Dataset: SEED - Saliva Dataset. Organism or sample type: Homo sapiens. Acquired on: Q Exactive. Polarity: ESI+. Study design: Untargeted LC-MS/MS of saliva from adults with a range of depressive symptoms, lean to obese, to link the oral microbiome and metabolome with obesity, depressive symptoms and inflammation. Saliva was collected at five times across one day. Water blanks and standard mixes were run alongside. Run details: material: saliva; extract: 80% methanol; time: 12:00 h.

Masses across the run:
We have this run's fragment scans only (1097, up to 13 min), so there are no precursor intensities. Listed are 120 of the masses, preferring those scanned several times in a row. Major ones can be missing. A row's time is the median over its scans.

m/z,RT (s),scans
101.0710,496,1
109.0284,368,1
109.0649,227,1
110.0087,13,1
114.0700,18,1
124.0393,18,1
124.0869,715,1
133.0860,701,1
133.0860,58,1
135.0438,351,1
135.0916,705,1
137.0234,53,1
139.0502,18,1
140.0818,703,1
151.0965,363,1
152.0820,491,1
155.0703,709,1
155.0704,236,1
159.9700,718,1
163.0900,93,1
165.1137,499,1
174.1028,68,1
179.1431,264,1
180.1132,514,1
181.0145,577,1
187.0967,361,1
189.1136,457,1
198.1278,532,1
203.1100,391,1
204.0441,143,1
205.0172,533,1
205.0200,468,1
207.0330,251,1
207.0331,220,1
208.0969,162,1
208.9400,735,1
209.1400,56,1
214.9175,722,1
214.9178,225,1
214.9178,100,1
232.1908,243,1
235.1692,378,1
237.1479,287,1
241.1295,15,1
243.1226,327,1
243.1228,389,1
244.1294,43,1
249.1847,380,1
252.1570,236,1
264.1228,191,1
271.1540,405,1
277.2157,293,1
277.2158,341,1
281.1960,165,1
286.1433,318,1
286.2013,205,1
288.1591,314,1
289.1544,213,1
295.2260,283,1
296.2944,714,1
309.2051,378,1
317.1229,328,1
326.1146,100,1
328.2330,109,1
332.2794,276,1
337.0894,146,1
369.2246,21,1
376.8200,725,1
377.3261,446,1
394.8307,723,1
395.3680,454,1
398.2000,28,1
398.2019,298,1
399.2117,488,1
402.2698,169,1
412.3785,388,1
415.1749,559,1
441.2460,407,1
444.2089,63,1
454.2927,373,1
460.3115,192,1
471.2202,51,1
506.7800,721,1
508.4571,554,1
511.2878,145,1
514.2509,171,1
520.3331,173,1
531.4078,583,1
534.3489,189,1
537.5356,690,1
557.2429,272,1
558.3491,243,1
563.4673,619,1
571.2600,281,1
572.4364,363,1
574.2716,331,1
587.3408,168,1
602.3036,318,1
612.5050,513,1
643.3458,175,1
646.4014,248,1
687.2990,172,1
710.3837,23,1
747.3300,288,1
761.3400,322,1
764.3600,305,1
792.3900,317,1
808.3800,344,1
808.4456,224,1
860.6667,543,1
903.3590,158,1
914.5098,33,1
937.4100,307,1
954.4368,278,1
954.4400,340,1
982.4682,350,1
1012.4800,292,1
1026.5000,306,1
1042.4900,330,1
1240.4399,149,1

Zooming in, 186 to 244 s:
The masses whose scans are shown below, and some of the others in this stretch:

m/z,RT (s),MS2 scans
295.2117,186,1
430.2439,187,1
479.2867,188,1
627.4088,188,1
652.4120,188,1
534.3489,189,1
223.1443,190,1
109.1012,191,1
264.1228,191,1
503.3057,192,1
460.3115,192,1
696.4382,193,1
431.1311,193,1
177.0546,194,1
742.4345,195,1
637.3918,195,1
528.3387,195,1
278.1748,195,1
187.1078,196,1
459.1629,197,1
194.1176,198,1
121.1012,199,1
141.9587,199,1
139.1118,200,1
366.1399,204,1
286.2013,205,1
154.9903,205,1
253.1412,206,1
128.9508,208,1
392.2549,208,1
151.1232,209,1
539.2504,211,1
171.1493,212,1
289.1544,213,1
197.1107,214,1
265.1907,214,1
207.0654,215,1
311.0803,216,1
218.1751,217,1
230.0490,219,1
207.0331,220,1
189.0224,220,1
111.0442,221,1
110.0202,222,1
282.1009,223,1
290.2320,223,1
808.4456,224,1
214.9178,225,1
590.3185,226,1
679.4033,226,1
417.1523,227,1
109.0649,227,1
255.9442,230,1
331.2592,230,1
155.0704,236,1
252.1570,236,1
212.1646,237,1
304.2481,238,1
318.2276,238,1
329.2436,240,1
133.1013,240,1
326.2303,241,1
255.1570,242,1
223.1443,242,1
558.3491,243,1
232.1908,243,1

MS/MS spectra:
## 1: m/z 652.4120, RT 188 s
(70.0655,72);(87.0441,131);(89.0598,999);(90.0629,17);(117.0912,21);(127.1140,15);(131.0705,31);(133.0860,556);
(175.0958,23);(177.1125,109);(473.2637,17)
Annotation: Tentative composition C28H62NO15+. Likely class: Organooxygen compounds.

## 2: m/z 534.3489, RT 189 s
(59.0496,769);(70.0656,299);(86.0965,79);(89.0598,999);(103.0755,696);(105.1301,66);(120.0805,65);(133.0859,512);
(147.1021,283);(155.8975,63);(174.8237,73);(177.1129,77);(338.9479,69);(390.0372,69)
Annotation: The ion is C23H52NO12+. Likely class: Organooxygen compounds.

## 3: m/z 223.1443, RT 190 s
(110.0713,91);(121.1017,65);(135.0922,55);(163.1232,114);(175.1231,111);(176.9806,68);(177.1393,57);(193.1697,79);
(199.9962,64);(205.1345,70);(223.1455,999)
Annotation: The ion is C12H19N2O2+.

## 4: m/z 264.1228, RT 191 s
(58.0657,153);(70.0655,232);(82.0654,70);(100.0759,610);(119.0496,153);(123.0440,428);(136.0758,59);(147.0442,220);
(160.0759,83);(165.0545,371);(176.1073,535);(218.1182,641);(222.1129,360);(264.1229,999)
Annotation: Fragments: 222.1129 C12H16NO3+, 218.1182 C13H16NO2+, 176.1073 C11H14NO+, 165.0545 C9H9O3+, 123.0440 C7H7O2+, 100.0759 C5H10NO+. C14H18NO4+; most likely C14H17NO4 as [M+H]+. No structure assigned. Likely class: Carboxylic acids and derivatives.
Possible structures for C14H17NO4 [M+H]+ (probability): 11% CC(=O)C=C(C)NC(Cc1ccc(O)cc1)C(=O)O (in silico); 89% none of these

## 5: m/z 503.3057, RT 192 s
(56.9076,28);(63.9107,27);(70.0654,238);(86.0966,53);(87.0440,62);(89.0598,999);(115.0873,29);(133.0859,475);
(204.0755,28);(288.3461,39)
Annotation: By mass alone: 133.0859 C6H13O3+, 89.0598 C4H9O2+, 87.0440 C4H7O2+, 86.0966 C5H12N+, 70.0654 C4H8N+. Commonly read as 133.0859 (polyethylene glycol unit), 89.0598 (polyethylene glycol unit), 70.0654 (proline immonium), though other structures fit. No formula scored well. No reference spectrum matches.

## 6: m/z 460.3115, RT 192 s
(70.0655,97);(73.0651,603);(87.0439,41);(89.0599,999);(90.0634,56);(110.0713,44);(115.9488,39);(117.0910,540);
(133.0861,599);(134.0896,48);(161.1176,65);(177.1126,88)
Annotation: Fragment formulas: 177.1126 C8H17O4+, 161.1176 C8H17O3+, 133.0861 C6H13O3+, 117.0910 C6H13O2+, 89.0599 C4H9O2+, 73.0651 C4H9O+. [M+NH4]+ of C20H42O10, probably PEG-10EO, CCOCCOCCOCCOCCOCCOCCOCCOCCOCCO. Likely class: Organooxygen compounds.
Possible structures for C20H42O10 [M+NH4]+ (probability): 74% PEG-10EO, CCOCCOCCOCCOCCOCCOCCOCCOCCOCCO; 26% none of these

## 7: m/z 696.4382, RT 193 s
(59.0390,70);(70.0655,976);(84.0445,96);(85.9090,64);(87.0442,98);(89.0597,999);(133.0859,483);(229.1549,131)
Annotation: Peaks explained: 133.0859 C6H13O3+, 89.0597 C4H9O2+. Tentative composition C30H66NO16+.

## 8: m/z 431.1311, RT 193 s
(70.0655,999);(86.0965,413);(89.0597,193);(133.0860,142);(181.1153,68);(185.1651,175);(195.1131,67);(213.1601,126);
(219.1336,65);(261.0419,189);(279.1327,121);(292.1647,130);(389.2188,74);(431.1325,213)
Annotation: By mass alone: 133.0860 C6H13O3+, 89.0597 C4H9O2+, 86.0965 C5H12N+, 70.0655 C4H8N+. Commonly read as 89.0597 (polyethylene glycol unit), 86.0965 (leucine or isoleucine immonium), 70.0655 (proline immonium), though other structures fit. No formula scored well. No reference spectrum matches.

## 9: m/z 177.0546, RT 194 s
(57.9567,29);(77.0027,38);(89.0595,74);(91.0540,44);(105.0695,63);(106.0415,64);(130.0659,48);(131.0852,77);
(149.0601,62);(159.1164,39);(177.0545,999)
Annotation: Mass differences fit CO to 149.0601, C3H2O3 to 91.0540. Tentative composition C10H9O3+.
Possible structures for C10H8O3 [M+H]+ (probability): 14% 4-oxo-1H-isochromene-1-carbaldehyde, O=CC1OCC(=O)c2ccccc21; 6% 7-methoxy-2-benzofuran-5-carbaldehyde, COc1cc(C=O)cc2cocc12; 80% none of these

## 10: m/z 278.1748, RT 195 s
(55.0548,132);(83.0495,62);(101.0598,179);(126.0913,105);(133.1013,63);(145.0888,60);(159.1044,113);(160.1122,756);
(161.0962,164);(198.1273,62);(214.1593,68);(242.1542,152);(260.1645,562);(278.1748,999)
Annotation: C16H24NO3+; most likely C16H23NO3 as [M+H]+. No structure assigned. Likely class: Organooxygen compounds.

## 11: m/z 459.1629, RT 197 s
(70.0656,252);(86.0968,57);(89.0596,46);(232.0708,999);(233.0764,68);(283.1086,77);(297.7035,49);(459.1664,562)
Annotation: By mass alone: 86.0968 C5H12N+, 70.0656 C4H8N+. Commonly read as 70.0656 (proline immonium), though other structures fit. No formula scored well. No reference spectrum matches.

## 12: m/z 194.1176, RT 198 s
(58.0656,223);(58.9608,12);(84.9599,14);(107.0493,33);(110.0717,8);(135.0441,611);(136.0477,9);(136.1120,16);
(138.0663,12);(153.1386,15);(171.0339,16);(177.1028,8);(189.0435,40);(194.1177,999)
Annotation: Mass differences fit C3H9N to 135.0441. Assigned ions: 135.0441 C8H7O2+, 58.0656 C3H8N+. Tentatively (4-carboxyphenyl)methyl-trimethylazanium, C[N+](C)(C)Cc1ccc(C(=O)O)cc1 (C11H16NO2, [M]+).
Possible structures for C11H16NO2 [M]+ (probability): 57% (4-carboxyphenyl)methyl-trimethylazanium, C[N+](C)(C)Cc1ccc(C(=O)O)cc1; 6% (3-carboxyphenyl)methyl-trimethylazanium, C[N+](C)(C)Cc1cccc(C(=O)O)c1; 37% none of these

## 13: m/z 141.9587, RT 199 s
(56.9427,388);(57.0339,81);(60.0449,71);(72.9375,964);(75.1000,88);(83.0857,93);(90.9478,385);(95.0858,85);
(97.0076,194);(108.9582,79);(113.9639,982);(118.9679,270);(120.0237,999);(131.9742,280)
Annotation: Reads as inorganic or metal-containing ion.

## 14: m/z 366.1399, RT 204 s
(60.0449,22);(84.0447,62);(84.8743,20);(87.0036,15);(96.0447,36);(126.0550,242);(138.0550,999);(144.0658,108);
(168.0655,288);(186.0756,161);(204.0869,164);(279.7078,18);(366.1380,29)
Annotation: Mass differences fit C6H10O5 to 204.0869, C6H12O6 to 186.0756. [M+H-H2O]+ of C14H25NO11; a weak lead is Gal.beta.1-4GlcNAc, CC(=O)NC1C(O)OC(CO)C(OC2OC(CO)C(O)C(O)C2O)C1O or something close to it. Likely class: Organooxygen compounds.

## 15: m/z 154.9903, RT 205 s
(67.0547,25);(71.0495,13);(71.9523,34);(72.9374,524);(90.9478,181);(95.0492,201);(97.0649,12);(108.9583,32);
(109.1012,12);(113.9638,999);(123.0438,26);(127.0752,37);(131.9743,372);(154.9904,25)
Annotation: Reads as inorganic or metal-containing ion.

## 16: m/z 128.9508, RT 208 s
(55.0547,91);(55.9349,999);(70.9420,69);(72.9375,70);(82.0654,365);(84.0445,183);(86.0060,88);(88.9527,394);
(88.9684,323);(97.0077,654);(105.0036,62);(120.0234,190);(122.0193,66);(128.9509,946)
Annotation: Reads as inorganic or metal-containing ion.

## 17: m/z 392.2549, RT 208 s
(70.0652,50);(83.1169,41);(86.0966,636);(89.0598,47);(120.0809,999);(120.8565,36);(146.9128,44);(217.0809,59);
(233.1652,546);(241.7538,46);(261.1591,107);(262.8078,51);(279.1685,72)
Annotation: Peaks explained: 120.0809 C8H10N+, 86.0966 C5H12N+. [M+H]+ of C21H33N3O4; a weak lead is Phe-Leu-Ile, CCC(C)C(NC(=O)C(CC(C)C)NC(=O)C(N)Cc1ccccc1)C(=O)O or something close to it. Likely class: Polypeptides.

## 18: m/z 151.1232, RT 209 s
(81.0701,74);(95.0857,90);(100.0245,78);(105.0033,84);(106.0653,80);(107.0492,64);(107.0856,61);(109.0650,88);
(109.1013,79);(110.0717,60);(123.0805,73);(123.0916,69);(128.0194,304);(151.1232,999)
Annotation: Mass differences fit C2H4 to 123.0916, C2H7N to 106.0653. Tentative composition C9H15N2+. This spectrum alone may not be enough to confirm it.

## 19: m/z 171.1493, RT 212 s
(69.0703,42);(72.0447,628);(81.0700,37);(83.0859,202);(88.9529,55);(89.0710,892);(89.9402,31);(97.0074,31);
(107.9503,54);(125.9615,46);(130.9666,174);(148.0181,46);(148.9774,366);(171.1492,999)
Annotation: C9H19N2O+; most likely C9H18N2O as [M+H]+. No structure assigned.
Possible structures for C9H18N2O [M+H]+ (probability): 49% 3-Cyclohexyl-1,1-dimethylurea, CN(C)C(=O)NC1CCCCC1; 51% none of these

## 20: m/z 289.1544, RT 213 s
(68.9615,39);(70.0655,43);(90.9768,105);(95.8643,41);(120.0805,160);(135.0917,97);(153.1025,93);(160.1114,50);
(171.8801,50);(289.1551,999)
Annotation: Mass differences fit C5H7NO3 to 160.1114. Tentative composition C16H21N2O3+.

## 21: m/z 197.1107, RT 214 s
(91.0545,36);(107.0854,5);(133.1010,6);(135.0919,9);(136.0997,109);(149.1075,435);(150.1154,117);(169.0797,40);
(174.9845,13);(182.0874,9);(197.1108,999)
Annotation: Fragment formulas: 169.0797 C8H13N2S+, 149.1075 C9H13N2+, 91.0545 C7H7+. C10H17N2S+ fits the precursor's mass; [M+H]+ of C10H16N2S. Structure not assigned.

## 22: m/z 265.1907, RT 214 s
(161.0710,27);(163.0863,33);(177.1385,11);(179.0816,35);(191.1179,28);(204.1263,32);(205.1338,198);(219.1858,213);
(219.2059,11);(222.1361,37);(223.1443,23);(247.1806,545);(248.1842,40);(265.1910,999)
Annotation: Fragment formulas: 247.1806 C15H23N2O+, 219.1858 C14H23N2+, 205.1338 C12H17N2O+. The ion is C15H25N2O2+.

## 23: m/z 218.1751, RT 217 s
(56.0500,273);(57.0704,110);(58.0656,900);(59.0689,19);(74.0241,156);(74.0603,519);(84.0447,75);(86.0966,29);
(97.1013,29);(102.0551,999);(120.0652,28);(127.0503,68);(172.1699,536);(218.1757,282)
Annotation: Mass differences fit CH2O2 to 172.1699. Tentatively 2-amino-4-heptoxybutanoic acid, CCCCCCCOCCC(N)C(=O)O (C11H23NO3, [M+H]+). Likely class: Carboxylic acids and derivatives.
Possible structures for C11H23NO3 [M+H]+ (probability): 62% 2-amino-4-heptoxybutanoic acid, CCCCCCCOCCC(N)C(=O)O; 38% none of these

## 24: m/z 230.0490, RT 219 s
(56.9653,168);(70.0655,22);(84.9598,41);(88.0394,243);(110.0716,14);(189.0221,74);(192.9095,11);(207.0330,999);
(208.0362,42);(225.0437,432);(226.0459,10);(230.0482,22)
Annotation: Reads as siloxane background ion.

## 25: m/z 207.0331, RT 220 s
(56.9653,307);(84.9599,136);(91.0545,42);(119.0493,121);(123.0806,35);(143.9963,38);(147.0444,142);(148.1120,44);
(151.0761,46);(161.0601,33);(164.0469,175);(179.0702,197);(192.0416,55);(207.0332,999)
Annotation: Likely calcium adduct ion: CaC9H11O3+.

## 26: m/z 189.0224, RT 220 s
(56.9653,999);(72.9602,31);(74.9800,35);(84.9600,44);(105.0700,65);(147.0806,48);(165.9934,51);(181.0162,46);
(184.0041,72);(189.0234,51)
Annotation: Reads as inorganic or metal-containing ion.

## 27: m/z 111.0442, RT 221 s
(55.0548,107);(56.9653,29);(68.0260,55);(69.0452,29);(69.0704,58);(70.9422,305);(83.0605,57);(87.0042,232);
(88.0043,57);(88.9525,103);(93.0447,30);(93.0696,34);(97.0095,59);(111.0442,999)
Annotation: C6H7O2+; most likely C6H6O2 as [M+H]+. No structure assigned.

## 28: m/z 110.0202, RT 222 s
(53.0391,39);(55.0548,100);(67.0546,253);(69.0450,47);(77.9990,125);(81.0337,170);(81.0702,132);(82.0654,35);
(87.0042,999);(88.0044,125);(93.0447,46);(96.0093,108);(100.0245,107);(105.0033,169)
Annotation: Reads as inorganic or metal-containing ion. This scan alone may not settle the call.

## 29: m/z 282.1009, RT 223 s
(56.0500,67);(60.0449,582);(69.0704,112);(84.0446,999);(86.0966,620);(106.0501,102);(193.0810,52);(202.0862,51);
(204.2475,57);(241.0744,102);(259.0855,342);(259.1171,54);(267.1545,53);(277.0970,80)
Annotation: By mass alone: 106.0501 C3H8NO3+, 86.0966 C5H12N+, 84.0446 C4H6NO+, 69.0704 C5H9+, 60.0449 C2H6NO+. Commonly read as 86.0966 (leucine or isoleucine immonium), 84.0446 (glutamate or glutamine fragment), though other structures fit. Formula candidates: C10H20NO6S+, score 0.22; C13H17ClN3O2+, score 0.08. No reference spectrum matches.

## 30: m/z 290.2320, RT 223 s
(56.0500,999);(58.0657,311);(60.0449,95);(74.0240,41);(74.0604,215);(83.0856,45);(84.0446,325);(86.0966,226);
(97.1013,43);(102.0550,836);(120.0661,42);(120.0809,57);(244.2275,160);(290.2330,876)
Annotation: Mass differences fit CH2O2 to 244.2275. Fragment formulas: 102.0550 C4H8NO2+, 86.0966 C5H12N+, 84.0446 C4H6NO+, 74.0604 C3H8NO+, 58.0657 C3H8N+, 56.0500 C3H6N+. C15H32NO4+; most likely C15H31NO4 as [M+H]+. No structure assigned.

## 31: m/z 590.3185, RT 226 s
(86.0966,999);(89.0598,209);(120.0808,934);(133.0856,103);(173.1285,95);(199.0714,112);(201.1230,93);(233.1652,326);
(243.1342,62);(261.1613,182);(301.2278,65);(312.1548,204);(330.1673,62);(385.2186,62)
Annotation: Assigned product ions: 233.1652 C14H21N2O+, 120.0808 C8H10N+, 86.0966 C5H12N+. C29H44N5O8+; most likely C29H43N5O8 as [M+H]+. No structure assigned. Likely class: Carboxylic acids and derivatives.

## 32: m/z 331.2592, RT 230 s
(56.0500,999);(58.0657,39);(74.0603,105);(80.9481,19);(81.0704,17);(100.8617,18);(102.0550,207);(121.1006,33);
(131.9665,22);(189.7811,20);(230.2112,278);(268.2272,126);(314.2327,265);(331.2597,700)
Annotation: C17H35N2O4+; most likely C17H34N2O4 as [M+H]+. No structure assigned. Likely class: Carboxylic acids and derivatives.

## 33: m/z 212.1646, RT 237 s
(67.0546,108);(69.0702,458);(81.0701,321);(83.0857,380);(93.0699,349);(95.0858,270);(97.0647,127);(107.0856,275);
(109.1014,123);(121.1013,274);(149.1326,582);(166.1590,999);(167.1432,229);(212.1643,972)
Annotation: Assigned ions: 166.1590 C11H20N+, 149.1326 C11H17+, 83.0857 C6H11+, 69.0702 C5H9+. Level 3: related to the [M+H-H2O]+ ion of Dodecanedioic acid, O=C(O)CCCCCCCCCCC(=O)O, with +HN -O (-0.9840 Da). That gives C12H22NO2+. Treat the relationship as a lead only.

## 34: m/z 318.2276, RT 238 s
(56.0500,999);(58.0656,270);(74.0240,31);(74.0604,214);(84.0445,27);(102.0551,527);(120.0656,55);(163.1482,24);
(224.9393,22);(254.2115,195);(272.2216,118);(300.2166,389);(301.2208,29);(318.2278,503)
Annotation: Fragments: 300.2166 C16H30NO4+, 102.0551 C4H8NO2+, 74.0604 C3H8NO+, 56.0500 C3H6N+. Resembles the [M+H]+ spectrum of 3-hydroxylauroyl L-2-aminoadipic acid (CCCCCCCCCC(O)CC(=O)NC(CCCC(=O)O)C(=O)O, m/z 360.2381); the precursor differs by -C2H2O. Likely C16H31NO5, observed as [M+H]+. The link is tentative.

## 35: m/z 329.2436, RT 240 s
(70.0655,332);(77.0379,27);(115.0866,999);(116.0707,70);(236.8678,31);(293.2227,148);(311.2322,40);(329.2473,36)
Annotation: C17H33N2O4+; most likely C17H32N2O4 as [M+H]+. No structure assigned. Likely class: Carboxylic acids and derivatives.

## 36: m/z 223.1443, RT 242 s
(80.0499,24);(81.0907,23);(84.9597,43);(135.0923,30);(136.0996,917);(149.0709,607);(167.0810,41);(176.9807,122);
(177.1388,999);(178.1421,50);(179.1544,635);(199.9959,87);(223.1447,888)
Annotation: Fragment formulas: 179.1544 C11H19N2+, 177.1388 C11H17N2+, 149.0709 C8H9N2O+. The ion is C12H19N2O2+.

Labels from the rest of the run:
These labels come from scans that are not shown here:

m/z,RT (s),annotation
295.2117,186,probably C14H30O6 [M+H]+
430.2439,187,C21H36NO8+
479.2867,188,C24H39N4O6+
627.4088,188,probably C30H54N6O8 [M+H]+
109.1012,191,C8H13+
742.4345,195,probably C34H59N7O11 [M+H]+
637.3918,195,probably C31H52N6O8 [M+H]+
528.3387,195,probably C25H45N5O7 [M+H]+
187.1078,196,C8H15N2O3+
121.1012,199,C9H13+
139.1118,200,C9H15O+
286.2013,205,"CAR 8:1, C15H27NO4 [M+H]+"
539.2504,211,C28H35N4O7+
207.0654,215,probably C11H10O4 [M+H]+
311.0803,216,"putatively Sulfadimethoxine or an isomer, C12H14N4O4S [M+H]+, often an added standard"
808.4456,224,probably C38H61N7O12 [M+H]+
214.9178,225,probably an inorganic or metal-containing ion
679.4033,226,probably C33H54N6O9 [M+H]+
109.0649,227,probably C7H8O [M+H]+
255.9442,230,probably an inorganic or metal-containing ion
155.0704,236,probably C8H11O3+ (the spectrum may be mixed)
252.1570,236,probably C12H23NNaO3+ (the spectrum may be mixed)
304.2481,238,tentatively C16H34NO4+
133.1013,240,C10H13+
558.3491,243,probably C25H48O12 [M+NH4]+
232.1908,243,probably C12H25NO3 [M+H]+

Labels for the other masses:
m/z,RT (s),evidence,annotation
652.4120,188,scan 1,"tentatively C28H62NO15+, in a PEG-type series, so probably a contaminant"
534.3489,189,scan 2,"C23H52NO12+, in a PEG-type series, so probably a contaminant"
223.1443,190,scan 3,C12H19N2O2+
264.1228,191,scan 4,probably C14H17NO4 [M+H]+
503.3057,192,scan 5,no label
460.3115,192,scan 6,"likely PEG-10EO, C20H42O10 [M+NH4]+, usually a lab contaminant"
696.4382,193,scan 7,"tentatively C30H66NO16+, in a PEG-type series, so probably a contaminant"
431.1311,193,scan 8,no label
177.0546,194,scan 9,tentatively C10H9O3+
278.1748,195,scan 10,probably C16H23NO3 [M+H]+
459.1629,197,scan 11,no label
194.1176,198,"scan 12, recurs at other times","tentatively (4-carboxyphenyl)methyl-trimethylazanium, C11H16NO2 [M]+, usually a lab contaminant (perhaps background, or a peak's tail)"
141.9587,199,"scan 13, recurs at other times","probably an inorganic or metal-containing ion (perhaps background, or a peak's tail)"
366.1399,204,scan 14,"tentatively Gal.beta.1-4GlcNAc or an isomer, C14H25NO11 [M+H-H2O]+"
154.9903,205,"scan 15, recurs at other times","probably an inorganic or metal-containing ion (perhaps background, or a peak's tail)"
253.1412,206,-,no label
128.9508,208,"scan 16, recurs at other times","probably an inorganic or metal-containing ion (perhaps background, or a peak's tail)"
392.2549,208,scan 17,"tentatively Phe-Leu-Ile or an isomer, C21H33N3O4 [M+H]+"
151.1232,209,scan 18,tentatively C9H15N2+
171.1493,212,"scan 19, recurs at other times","probably C9H18N2O [M+H]+ (perhaps background, or a peak's tail)"
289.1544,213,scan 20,tentatively C16H21N2O3+
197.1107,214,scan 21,probably C10H16N2S [M+H]+
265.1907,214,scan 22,C15H25N2O2+
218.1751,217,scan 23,"tentatively 2-amino-4-heptoxybutanoic acid, C11H23NO3 [M+H]+"
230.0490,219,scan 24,probably a siloxane background ion
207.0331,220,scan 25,probably a calcium adduct ion
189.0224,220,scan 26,probably an inorganic or metal-containing ion
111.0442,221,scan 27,probably C6H6O2 [M+H]+
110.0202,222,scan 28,probably an inorganic or metal-containing ion
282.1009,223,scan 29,no label
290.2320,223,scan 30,probably C15H31NO4 [M+H]+
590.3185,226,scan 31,probably C29H43N5O8 [M+H]+
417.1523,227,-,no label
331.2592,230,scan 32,probably C17H34N2O4 [M+H]+
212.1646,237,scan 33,C12H22NO2+
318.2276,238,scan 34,probably C16H31NO5 [M+H]+
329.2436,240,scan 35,probably C17H32N2O4 [M+H]+
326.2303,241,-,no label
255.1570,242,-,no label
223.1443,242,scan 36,C12H19N2O2+